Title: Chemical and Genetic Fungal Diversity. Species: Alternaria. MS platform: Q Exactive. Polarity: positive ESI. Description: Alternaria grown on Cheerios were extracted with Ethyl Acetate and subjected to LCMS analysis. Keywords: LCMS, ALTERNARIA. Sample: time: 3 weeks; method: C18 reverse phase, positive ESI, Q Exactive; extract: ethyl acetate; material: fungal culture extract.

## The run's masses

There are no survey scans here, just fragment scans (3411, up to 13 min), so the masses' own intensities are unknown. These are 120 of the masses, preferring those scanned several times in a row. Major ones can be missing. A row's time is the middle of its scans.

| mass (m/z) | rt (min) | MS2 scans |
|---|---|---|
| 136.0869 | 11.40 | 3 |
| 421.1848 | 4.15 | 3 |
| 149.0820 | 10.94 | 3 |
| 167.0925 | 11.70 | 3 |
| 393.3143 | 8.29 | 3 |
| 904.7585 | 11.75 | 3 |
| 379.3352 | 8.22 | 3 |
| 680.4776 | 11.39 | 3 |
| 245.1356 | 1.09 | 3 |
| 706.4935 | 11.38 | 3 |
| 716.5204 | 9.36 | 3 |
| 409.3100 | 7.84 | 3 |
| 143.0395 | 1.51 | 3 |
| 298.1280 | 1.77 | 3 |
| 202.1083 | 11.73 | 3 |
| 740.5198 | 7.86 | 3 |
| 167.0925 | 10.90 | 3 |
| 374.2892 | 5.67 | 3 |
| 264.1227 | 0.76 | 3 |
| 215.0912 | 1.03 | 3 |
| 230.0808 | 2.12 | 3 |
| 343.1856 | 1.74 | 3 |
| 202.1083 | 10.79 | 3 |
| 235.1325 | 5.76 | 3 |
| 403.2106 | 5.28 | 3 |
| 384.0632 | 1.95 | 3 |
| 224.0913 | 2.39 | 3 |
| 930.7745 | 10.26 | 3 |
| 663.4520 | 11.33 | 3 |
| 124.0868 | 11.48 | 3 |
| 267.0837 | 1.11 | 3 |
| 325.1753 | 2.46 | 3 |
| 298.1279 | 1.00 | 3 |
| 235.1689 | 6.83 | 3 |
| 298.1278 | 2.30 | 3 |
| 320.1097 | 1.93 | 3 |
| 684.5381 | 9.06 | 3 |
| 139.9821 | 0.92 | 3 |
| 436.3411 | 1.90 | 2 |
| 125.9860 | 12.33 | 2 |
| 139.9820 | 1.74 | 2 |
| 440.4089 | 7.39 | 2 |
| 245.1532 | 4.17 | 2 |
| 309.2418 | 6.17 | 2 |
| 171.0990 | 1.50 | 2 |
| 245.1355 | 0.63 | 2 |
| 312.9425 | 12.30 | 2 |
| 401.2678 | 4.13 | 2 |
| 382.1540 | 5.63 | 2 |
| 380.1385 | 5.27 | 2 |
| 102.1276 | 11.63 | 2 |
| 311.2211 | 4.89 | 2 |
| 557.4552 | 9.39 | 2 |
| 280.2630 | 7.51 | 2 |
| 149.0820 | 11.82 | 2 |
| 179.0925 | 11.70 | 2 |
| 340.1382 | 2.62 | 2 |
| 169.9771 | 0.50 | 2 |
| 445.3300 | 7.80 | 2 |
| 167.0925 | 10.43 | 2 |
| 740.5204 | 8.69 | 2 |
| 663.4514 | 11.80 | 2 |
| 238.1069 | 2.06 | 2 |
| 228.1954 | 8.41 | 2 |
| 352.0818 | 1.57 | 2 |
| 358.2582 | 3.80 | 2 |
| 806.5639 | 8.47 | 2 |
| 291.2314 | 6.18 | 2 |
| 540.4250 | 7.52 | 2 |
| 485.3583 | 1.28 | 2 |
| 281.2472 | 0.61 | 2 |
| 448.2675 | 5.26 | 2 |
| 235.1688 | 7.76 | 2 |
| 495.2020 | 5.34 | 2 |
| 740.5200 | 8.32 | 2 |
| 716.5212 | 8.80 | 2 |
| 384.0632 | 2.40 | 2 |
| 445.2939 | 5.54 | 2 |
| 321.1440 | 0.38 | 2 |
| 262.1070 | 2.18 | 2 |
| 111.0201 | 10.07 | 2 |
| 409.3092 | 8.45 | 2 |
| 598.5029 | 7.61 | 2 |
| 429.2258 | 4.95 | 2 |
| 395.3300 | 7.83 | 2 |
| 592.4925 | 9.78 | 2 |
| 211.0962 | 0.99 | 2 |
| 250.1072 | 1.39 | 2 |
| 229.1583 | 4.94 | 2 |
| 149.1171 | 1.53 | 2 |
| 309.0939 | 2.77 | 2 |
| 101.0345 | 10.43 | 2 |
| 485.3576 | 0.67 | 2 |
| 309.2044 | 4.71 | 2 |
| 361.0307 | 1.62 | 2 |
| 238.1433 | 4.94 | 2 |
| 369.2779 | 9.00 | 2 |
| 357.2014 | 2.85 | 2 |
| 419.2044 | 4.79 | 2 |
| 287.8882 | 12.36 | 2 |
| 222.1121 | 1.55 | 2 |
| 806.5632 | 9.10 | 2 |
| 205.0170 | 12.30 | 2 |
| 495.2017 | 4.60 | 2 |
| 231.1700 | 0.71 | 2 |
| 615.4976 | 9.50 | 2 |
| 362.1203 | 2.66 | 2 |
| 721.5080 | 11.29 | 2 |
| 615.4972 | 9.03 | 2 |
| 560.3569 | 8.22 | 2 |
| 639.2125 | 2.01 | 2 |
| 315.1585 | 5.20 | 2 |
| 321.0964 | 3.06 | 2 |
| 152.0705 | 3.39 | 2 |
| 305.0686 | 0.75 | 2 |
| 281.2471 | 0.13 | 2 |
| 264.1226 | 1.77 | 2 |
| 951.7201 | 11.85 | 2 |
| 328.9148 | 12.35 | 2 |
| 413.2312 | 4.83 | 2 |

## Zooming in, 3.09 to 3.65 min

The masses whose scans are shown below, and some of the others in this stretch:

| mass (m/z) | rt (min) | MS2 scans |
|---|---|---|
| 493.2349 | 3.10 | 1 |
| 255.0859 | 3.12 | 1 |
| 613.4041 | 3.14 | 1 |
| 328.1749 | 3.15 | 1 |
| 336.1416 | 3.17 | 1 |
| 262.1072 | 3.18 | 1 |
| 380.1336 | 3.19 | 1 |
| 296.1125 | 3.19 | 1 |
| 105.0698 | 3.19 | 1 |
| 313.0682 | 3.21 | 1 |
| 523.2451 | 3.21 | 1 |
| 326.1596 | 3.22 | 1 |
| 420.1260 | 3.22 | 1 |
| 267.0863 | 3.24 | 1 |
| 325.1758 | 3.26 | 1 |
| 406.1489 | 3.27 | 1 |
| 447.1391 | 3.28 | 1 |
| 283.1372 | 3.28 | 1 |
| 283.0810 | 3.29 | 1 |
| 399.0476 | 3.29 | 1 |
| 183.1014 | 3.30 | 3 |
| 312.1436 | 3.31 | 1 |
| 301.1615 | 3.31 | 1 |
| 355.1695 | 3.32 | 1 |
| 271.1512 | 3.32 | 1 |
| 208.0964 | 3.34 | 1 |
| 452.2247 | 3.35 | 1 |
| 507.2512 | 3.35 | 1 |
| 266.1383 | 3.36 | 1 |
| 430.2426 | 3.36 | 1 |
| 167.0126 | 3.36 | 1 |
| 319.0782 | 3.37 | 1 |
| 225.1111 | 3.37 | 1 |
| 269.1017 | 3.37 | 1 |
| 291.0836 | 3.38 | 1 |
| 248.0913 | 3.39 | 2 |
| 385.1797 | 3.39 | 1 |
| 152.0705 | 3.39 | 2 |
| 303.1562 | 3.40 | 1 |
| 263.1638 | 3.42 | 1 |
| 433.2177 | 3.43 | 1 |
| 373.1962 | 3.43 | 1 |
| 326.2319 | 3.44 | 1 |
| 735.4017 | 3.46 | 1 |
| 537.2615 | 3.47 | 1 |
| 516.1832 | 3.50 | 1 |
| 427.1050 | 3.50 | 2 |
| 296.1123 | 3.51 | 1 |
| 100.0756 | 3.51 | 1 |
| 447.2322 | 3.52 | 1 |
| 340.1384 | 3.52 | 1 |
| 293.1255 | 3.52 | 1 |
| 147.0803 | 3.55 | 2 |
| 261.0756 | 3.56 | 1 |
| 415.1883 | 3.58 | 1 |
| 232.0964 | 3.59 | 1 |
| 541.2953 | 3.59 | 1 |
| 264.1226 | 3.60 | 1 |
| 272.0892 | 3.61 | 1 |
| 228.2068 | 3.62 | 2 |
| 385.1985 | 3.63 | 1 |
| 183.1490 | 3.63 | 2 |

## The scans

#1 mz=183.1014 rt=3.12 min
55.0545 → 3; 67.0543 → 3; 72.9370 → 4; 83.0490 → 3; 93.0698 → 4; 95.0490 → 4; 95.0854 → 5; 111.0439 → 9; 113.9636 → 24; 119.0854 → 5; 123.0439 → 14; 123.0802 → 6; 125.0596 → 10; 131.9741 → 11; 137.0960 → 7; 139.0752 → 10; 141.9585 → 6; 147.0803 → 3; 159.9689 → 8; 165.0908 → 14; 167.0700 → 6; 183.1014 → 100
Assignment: Likely formula C10H14O3 ([M+H]+, ion C10H15O3+).
Annotated peaks: 55.0545 C4H7+ | 67.0543 C5H7+ | 83.0490 C5H7O+ | 93.0698 C7H9+ (C3H6O3 lost) | 95.0490 C6H7O+ (C4H8O2 lost) | 95.0854 C7H11+ (C3H4O3 lost) | 111.0439 C6H7O2+ (C4H8O lost) | 119.0854 C9H11+ (CH2O2 + H2O lost) | 123.0439 C7H7O2+ (C3H8O lost) | 123.0802 C8H11O+ (C2H4O2 lost) | 125.0596 C7H9O2+ (C3H6O lost) | 137.0960 C9H13O+ (CH2O2 lost) | 139.0752 C8H11O2+ (C2H4O lost) | 147.0803 C10H11O+ (2 H2O lost) | 165.0908 C10H13O2+ (H2O lost) | 167.0700 C9H11O3+ (CH4 lost) | 183.1014 precursor

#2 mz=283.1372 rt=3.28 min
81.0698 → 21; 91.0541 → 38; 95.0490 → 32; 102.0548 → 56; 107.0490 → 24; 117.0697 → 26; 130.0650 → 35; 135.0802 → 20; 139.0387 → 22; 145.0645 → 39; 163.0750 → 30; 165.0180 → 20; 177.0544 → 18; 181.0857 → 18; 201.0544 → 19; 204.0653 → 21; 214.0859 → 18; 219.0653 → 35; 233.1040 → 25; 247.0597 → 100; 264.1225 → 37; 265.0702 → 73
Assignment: Small ions: 139.0387 C7H7O3+, 135.0802 C9H11O+, 117.0697 C9H9+, 107.0490 C7H7O+, 102.0548 C4H8NO2+, 95.0490 C6H7O+, 91.0541 C7H7+, 81.0698 C6H9+. Possible markers: 91.0541 (benzyl or tropylium). No confident formula. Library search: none.

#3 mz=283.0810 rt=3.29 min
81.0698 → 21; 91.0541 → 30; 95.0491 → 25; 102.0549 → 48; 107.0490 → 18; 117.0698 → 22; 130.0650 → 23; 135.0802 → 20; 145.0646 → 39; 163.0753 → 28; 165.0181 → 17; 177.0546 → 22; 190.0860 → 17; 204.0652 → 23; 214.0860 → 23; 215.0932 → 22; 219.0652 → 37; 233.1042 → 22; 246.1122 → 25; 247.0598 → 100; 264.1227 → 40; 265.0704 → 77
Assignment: Ion formula probably C13H15O7+.
Annotated peaks: 81.0698 C6H9+ | 91.0541 C7H7+ | 95.0491 C6H7O+ | 107.0490 C7H7O+ | 117.0698 C9H9+ | 135.0802 C9H11O+ | 145.0646 C10H9O+ | 163.0753 C10H11O2+ | 165.0181 C8H5O4+ | 177.0546 C10H9O3+ | 219.0652 C12H11O4+ (CH2O2 + H2O lost) | 247.0598 C13H11O5+ (2 H2O lost) | 265.0704 C13H13O6+ (H2O lost)

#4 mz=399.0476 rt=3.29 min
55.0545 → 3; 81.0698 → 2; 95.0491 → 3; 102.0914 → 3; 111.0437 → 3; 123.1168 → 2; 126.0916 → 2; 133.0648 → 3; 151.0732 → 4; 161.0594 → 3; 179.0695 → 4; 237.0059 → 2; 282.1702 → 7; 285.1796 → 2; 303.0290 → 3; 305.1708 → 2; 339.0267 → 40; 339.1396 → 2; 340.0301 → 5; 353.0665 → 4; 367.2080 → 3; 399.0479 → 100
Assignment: Precursor loses C2H4O2 to 339.0267. Small ions: 111.0437 C6H7O2+, 102.0914 C5H12NO+, 95.0491 C6H7O+, 81.0698 C6H9+, 55.0545 C4H7+. No confident formula. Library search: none.

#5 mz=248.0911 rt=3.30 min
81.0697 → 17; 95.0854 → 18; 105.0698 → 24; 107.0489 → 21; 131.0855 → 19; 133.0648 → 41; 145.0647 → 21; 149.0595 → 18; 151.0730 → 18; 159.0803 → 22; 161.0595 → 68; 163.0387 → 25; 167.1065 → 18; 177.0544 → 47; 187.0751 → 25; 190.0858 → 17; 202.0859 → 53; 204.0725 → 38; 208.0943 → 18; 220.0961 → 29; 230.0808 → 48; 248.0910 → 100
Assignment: The ion is C13H14NO4+.
Annotated peaks: 81.0697 C6H9+ | 95.0854 C7H11+ | 105.0698 C8H9+ | 107.0489 C7H7O+ | 131.0855 C10H11+ | 133.0648 C9H9O+ | 145.0647 C10H9O+ | 149.0595 C9H9O2+ (C4H5NO2 lost) | 159.0803 C11H11O+ (C2H3NO3 lost) | 161.0595 C10H9O2+ (C3H5NO2 lost) | 163.0387 C9H7O3+ (C4H7NO lost) | 177.0544 C10H9O3+ (C3H5NO lost) | 187.0751 C12H11O2+ (CH3NO2 lost) | 190.0858 C11H12NO2+ (C2H2O2 lost) | 202.0859 C12H12NO2+ (CH2O2 lost) | 220.0961 C12H14NO3+ (CO lost) | 230.0808 C13H12NO3+ (H2O lost) | 248.0910 precursor

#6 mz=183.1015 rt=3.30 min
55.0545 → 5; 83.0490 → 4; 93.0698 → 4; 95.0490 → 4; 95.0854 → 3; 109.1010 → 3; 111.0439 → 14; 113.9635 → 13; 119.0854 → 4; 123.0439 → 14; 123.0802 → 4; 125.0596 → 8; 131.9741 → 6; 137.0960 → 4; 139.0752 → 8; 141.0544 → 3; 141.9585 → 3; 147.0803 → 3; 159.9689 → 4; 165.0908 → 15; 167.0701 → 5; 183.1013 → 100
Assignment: The ion is C10H15O3+.
Annotated peaks: 55.0545 C4H7+ | 83.0490 C5H7O+ | 93.0698 C7H9+ (C3H6O3 lost) | 95.0490 C6H7O+ (C4H8O2 lost) | 95.0854 C7H11+ (C3H4O3 lost) | 109.1010 C8H13+ (C2H2O3 lost) | 111.0439 C6H7O2+ (C4H8O lost) | 119.0854 C9H11+ (CH2O2 + H2O lost) | 123.0439 C7H7O2+ (C3H8O lost) | 123.0802 C8H11O+ (C2H4O2 lost) | 125.0596 C7H9O2+ (C3H6O lost) | 137.0960 C9H13O+ (CH2O2 lost) | 139.0752 C8H11O2+ (C2H4O lost) | 141.0544 C7H9O3+ (C3H6 lost) | 147.0803 C10H11O+ (2 H2O lost) | 165.0908 C10H13O2+ (H2O lost) | 167.0701 C9H11O3+ (CH4 lost) | 183.1013 precursor

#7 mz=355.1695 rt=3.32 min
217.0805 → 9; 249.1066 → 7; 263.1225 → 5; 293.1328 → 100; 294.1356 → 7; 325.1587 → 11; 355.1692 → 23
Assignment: Ion formula probably C12H24N6NaO5+.
Possible structures for C12H24N6O5 [M+Na]+ (probability): 0.20 COCN(COC)c1nc(NCO)nc(N(COC)COC)n1 | 0.15 COCNc1nc(N(CO)COC)nc(N(COC)COC)n1 | 0.65 other
Annotated peaks: 249.1066 C8H14N6NaO2+ | 263.1225 C9H16N6NaO2+ (C3H8O3 lost) | 293.1328 C10H18N6NaO3+ (C2H6O2 lost) | 325.1587 C11H22N6NaO4+ (CH2O lost) | 355.1692 precursor

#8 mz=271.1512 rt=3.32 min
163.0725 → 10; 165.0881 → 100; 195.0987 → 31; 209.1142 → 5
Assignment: Ion formula probably C12H24NaO5+. Another ion of the same compound would help confirm this.
Annotated peaks: 165.0881 C8H14NaO2+ | 195.0987 C9H16NaO3+ (C3H8O2 lost) | 209.1142 C10H18NaO3+ (C2H6O2 lost)

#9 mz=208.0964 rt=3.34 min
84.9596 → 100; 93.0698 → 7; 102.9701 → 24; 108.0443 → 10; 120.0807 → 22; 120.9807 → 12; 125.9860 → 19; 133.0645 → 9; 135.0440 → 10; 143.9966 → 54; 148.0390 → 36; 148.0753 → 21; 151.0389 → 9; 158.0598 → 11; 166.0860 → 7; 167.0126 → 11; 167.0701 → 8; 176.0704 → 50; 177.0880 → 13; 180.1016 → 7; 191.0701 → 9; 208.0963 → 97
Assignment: The ion is C11H14NO3+. A better scan would help confirm this.

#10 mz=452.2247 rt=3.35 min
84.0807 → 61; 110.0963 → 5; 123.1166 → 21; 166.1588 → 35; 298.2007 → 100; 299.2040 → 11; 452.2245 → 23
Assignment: [M+Na]+ of C21H35NO8; best candidate, uncertain: COC(=O)CCC(=O)OCCN1C(C)(C)CC(OC(=O)CCC(=O)OC)CC1(C)C.
Possible structures for C21H35NO8 [M+Na]+ (probability): 0.52 COC(=O)CCC(=O)OCCN1C(C)(C)CC(OC(=O)CCC(=O)OC)CC1(C)C | 0.48 other
Annotated peaks: 84.0807 C5H10N+ | 110.0963 C7H12N+ | 123.1166 C9H15+ | 166.1588 C11H20N+ | 298.2007 C16H28NO4+ | 452.2245 precursor

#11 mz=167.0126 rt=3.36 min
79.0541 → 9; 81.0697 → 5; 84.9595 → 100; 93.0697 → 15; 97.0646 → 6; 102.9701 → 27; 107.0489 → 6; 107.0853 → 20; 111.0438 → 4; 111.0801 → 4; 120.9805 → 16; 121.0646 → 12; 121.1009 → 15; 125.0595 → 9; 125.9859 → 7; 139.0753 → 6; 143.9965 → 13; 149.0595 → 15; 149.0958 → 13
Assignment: Reads as inorganic or metal-containing ion. A better scan would help confirm this.

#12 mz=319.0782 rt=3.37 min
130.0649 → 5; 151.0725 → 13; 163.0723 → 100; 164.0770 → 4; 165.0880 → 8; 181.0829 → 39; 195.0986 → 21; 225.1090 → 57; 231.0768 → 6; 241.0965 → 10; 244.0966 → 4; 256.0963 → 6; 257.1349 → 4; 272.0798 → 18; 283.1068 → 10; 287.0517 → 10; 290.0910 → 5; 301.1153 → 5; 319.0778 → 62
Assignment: Ion formula probably C14H16NaO7+.

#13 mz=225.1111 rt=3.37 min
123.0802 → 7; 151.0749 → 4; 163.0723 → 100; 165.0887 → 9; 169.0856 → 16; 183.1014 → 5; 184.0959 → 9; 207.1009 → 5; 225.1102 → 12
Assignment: The ion is C12H17O4+. A better scan would help confirm this. Much of the strong signal is not assigned to this ion.

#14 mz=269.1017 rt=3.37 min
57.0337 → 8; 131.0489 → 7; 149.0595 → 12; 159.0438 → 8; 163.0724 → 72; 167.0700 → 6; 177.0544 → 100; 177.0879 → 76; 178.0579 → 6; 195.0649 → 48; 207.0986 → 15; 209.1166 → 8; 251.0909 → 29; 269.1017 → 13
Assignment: Likely formula C13H16O6 ([M+H]+, ion C13H17O6+).
Possible structures for C13H16O6 [M+H]+ (probability): 0.10 genipin 10-acetate, COC(=O)C1=COC(O)C2C(COC(C)=O)=CCC12 | 0.03 COC(=O)C1C(C(=O)OC)C2(C)OC(=O)C=C(C)C12 | 0.87 other
Annotated peaks: 57.0337 C3H5O+ | 131.0489 C9H7O+ | 149.0595 C9H9O2+ | 159.0438 C10H7O2+ | 167.0700 C9H11O3+ | 177.0544 C10H9O3+ (C3H8O3 lost) | 195.0649 C10H11O4+ (C3H6O2 lost) | 251.0909 C13H15O5+ (H2O lost) | 269.1017 precursor

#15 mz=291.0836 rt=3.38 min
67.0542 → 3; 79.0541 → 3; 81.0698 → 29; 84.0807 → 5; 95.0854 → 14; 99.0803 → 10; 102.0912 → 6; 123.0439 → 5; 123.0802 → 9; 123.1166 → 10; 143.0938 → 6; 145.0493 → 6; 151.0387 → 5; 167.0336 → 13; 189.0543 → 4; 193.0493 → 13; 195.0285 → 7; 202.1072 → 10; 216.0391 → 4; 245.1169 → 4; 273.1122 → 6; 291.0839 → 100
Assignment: Comes out with scan 14, and the two masses fit one molecule, C13H16O6, as [M+H]+ there and [M+Na]+ here. From this scan alone: Small ions: 145.0493 C6H9O4+, 123.1166 C9H15+, 123.0802 C8H11O+, 123.0439 C7H7O2+, 102.0912 C5H12NO+, 99.0803 C6H11O+, 95.0854 C7H11+, 84.0807 C5H10N+, 81.0698 C6H9+, 79.0541 C6H7+, 67.0542 C5H7+. Possible markers: 84.0807 (lysine or pipecolate immonium). No confident formula. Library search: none.

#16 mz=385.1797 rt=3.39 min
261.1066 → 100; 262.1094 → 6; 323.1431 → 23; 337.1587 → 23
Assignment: Ion formula probably C13H26N6NaO6+.
Possible structures for C13H26N6O6 [M+Na]+ (probability): 0.32 COCN(COC)c1nc(N(CO)CO)nc(N(COC)COC)n1 | 0.12 COCN(CO)c1nc(N(CO)COC)nc(N(COC)COC)n1 | 0.56 other
Annotated peaks: 261.1066 C8H15N5O5+• | 323.1431 C11H20N6NaO4+ (C2H6O2 lost) | 337.1587 C12H22N6NaO4+ (CH4O2 lost)

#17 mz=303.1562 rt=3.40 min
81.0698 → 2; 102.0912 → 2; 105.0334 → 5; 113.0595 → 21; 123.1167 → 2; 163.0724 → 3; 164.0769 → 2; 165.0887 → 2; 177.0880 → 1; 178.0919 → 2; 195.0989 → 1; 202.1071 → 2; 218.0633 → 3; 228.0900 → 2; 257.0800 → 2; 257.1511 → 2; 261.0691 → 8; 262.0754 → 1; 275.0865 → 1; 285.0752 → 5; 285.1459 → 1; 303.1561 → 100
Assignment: Ion formula probably C16H24NaO4+. Another ion of the same compound would help confirm this.
Annotated peaks: 81.0698 C6H9+ | 105.0334 C7H5O+ | 113.0595 C6H9O2+ | 123.1167 C9H15+ | 163.0724 C8H12NaO2+ | 165.0887 C8H14NaO2+ | 177.0880 C9H14NaO2+ | 195.0989 C9H16NaO3+ | 257.1511 C15H22NaO2+ (CH2O2 lost) | 285.1459 C16H22NaO3+ (H2O lost) | 303.1561 precursor

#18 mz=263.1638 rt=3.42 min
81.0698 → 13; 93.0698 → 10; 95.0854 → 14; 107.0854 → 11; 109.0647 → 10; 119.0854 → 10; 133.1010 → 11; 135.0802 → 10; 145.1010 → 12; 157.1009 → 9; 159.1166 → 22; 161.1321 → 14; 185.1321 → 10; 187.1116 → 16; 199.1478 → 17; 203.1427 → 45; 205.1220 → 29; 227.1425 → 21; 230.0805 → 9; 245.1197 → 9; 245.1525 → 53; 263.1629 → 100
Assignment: Likely formula C16H22O3 ([M+H]+, ion C16H23O3+).
Annotated peaks: 81.0698 C6H9+ | 93.0698 C7H9+ | 95.0854 C7H11+ | 107.0854 C8H11+ | 109.0647 C7H9O+ | 119.0854 C9H11+ | 133.1010 C10H13+ | 135.0802 C9H11O+ | 145.1010 C11H13+ | 157.1009 C12H13+ | 159.1166 C12H15+ | 161.1321 C12H17+ | 185.1321 C14H17+ (C2H6O3 lost) | 187.1116 C13H15O+ (C3H8O2 lost) | 199.1478 C15H19+ (CH2O2 + H2O lost) | 203.1427 C14H19O+ (C2H4O2 lost) | 205.1220 C13H17O2+ (C3H6O lost) | 227.1425 C16H19O+ (2 H2O lost) | 245.1525 C16H21O2+ (H2O lost) | 263.1629 precursor

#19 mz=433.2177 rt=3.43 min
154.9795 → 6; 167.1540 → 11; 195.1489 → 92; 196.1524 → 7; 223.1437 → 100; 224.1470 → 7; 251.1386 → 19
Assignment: Small ions: 167.1540 C10H19N2+. Formula candidates: C20H37N2O4S2+, score 0.19. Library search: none.

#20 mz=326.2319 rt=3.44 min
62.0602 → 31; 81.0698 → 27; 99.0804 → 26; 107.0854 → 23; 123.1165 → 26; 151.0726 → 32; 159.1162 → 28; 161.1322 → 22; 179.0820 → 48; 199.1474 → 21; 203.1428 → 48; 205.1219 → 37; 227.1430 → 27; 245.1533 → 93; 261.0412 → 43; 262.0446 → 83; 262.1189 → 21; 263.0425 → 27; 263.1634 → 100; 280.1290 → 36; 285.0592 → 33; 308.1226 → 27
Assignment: Small ions: 161.1322 C12H17+, 123.1165 C9H15+, 107.0854 C8H11+, 99.0804 C6H11O+, 81.0698 C6H9+, 62.0602 C2H8NO+. No confident formula. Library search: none.

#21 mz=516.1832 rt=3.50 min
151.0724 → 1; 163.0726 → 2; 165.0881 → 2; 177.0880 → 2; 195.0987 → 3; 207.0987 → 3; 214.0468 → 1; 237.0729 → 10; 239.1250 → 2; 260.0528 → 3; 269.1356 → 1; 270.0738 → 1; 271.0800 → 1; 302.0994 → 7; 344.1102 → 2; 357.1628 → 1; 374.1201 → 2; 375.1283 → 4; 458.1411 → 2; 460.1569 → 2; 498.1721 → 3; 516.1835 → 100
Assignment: Ion formula probably C24H31NNaO10+.
Annotated peaks: 151.0724 C7H12NaO2+ | 163.0726 C8H12NaO2+ | 165.0881 C8H14NaO2+ | 177.0880 C9H14NaO2+ | 195.0987 C9H16NaO3+ | 207.0987 C10H16NaO3+ | 214.0468 C10H9NNaO3+ | 237.0729 C10H14NaO5+ | 239.1250 C11H20NaO4+ | 260.0528 C11H11NNaO5+ | 269.1356 C12H22NaO5+ | 270.0738 C13H13NNaO4+ | 271.0800 C12H15O7+ | 302.0994 C14H17NNaO5+ | 344.1102 C16H19NNaO6+ | 374.1201 C17H21NNaO7+ | 375.1283 C16H23O10+ | 458.1411 C21H25NNaO9+ (C3H6O lost) | 460.1569 C21H27NNaO9+ (C3H4O lost) | 498.1721 C24H29NNaO9+ (H2O lost) | 516.1835 precursor

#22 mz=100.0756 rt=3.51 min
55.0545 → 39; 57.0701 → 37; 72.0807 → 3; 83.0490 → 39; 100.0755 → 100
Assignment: The ion is C5H10NO+.
Annotated peaks: 55.0545 C4H7+ (CH3NO lost) | 57.0701 C4H9+ (HNCO lost) | 72.0807 C4H10N+ (CO lost) | 83.0490 C5H7O+ (NH3 lost) | 100.0755 precursor

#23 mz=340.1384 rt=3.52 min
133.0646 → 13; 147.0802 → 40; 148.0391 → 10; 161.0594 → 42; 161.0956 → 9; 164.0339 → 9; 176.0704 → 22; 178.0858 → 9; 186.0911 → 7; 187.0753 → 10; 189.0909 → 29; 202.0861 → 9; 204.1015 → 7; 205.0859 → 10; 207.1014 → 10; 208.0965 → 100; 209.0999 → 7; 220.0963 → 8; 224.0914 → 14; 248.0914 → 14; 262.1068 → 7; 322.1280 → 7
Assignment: Likely formula C16H21NO7 ([M+H]+, ion C16H22NO7+).
Annotated peaks: 133.0646 C9H9O+ | 147.0802 C10H11O+ | 148.0391 C8H6NO2+ | 161.0594 C10H9O2+ | 161.0956 C11H13O+ | 164.0339 C8H6NO3+ | 176.0704 C10H10NO2+ | 178.0858 C10H12NO2+ | 186.0911 C12H12NO+ | 187.0753 C12H11O2+ | 189.0909 C12H13O2+ | 202.0861 C12H12NO2+ | 204.1015 C12H14NO2+ | 205.0859 C12H13O3+ | 207.1014 C12H15O3+ | 208.0965 C11H14NO3+ | 220.0963 C12H14NO3+ | 224.0914 C11H14NO4+ | 248.0914 C13H14NO4+ (C3H8O3 lost) | 262.1068 C14H16NO4+ (C2H6O3 lost) | 322.1280 C16H20NO6+ (H2O lost)

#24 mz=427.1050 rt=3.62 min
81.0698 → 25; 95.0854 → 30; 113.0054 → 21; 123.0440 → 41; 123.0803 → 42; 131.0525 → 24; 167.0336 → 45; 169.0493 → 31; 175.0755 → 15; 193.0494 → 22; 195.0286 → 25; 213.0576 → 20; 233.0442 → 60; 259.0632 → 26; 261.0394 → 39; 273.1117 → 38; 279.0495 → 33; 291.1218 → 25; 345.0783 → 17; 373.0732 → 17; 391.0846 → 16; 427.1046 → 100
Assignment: The ion is C19H23O9S+.
Annotated peaks: 81.0698 C6H9+ | 95.0854 C7H11+ | 113.0054 C5H5OS+ | 123.0440 C7H7O2+ | 123.0803 C8H11O+ | 131.0525 C6H11OS+ | 167.0336 C8H7O4+ | 169.0493 C8H9O4+ | 175.0755 C11H11O2+ | 193.0494 C10H9O4+ | 195.0286 C9H7O5+ | 213.0576 C10H13O3S+ | 233.0442 C12H9O5+ | 259.0632 C11H15O5S+ | 261.0394 C13H9O6+ | 273.1117 C16H17O4+ | 279.0495 C13H11O7+ | 291.1218 C16H19O5+ | 345.0783 C18H17O5S+ | 373.0732 C19H17O6S+ (3 H2O lost) | 391.0846 C19H19O7S+ (2 H2O lost) | 427.1046 precursor

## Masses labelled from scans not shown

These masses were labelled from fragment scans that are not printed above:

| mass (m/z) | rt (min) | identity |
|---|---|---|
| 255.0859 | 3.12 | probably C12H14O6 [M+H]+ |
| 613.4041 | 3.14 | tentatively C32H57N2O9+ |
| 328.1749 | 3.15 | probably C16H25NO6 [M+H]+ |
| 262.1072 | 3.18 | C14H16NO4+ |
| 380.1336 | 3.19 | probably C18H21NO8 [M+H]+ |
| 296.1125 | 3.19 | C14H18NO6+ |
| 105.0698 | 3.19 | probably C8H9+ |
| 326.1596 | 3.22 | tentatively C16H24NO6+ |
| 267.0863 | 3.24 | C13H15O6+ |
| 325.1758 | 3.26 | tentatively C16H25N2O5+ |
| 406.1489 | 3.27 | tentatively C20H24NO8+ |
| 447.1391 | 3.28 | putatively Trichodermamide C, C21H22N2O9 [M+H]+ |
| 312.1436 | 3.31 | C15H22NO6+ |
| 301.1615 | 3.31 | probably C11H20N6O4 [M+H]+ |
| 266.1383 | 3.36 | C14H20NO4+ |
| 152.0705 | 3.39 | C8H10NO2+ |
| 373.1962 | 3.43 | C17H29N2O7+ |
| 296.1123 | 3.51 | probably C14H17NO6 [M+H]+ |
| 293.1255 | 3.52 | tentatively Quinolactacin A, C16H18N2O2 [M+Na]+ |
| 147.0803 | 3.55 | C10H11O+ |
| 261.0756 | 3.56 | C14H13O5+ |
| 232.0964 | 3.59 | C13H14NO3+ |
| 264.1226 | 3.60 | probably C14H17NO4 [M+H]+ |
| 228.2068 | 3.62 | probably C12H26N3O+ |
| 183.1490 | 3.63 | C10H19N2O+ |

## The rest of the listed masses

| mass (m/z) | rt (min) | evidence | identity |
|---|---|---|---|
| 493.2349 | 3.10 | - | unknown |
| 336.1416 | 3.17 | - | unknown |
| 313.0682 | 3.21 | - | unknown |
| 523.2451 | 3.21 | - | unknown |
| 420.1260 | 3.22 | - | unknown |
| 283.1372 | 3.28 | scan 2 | unknown |
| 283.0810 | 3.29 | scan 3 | tentatively C13H15O7+ |
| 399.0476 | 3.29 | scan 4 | unknown |
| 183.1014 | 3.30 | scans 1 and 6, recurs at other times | probably C10H14O3 [M+H]+ (perhaps background, or a peak's tail) |
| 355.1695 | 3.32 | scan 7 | tentatively C12H24N6NaO5+ |
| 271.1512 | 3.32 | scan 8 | tentatively C12H24NaO5+ |
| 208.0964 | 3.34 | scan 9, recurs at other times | probably C11H14NO3+ (perhaps background, or a peak's tail) |
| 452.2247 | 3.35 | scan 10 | tentatively COC(=O)CCC(=O)OCCN1C(C)(C)CC(OC(=O)CCC(=O)OC)CC1(C)C, C21H35NO8 [M+Na]+, usually a lab contaminant |
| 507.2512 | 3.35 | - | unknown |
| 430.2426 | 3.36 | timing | probably [M+H]+ of the molecule that gives 452.2247 (C21H35NO8), usually a lab contaminant |
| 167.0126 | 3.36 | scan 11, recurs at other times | probably an inorganic or metal-containing ion (perhaps background, or a peak's tail) |
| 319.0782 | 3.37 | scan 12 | tentatively C14H16NaO7+ |
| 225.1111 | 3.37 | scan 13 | probably C12H17O4+ (the spectrum may be mixed) |
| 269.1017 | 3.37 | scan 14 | probably C13H16O6 [M+H]+ |
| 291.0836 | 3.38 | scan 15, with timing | probably [M+Na]+ of the molecule that gives 269.1017 (C13H16O6) |
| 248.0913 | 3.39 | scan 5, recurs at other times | C13H14NO4+ (perhaps background, or a peak's tail) |
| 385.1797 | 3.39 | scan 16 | tentatively C13H26N6NaO6+ |
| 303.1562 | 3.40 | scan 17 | tentatively C16H24NaO4+ |
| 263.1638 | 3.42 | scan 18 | probably C16H22O3 [M+H]+ |
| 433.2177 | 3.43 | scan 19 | unknown |
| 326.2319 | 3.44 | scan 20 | unknown |
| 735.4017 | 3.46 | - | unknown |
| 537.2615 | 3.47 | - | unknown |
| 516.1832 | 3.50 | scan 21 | tentatively C24H31NNaO10+ |
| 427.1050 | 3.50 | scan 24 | C19H23O9S+ |
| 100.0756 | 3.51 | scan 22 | C5H10NO+ |
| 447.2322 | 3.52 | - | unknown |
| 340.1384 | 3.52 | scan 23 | probably C16H21NO7 [M+H]+ |
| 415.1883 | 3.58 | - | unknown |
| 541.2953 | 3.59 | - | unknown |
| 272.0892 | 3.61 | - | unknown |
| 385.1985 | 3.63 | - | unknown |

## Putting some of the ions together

- At 3.35 min, 2 masses probably come from one molecule, tentatively COC(=O)CCC(=O)OCCN1C(C)(C)CC(OC(=O)CCC(=O)OC)CC1(C)C (C21H35NO8), usually a lab contaminant: 452.2247 [M+Na]+ and 430.2426 [M+H]+.
- At 3.37 min, 2 masses probably come from one molecule, C13H16O6: 269.1017 [M+H]+ and 291.0836 [M+Na]+.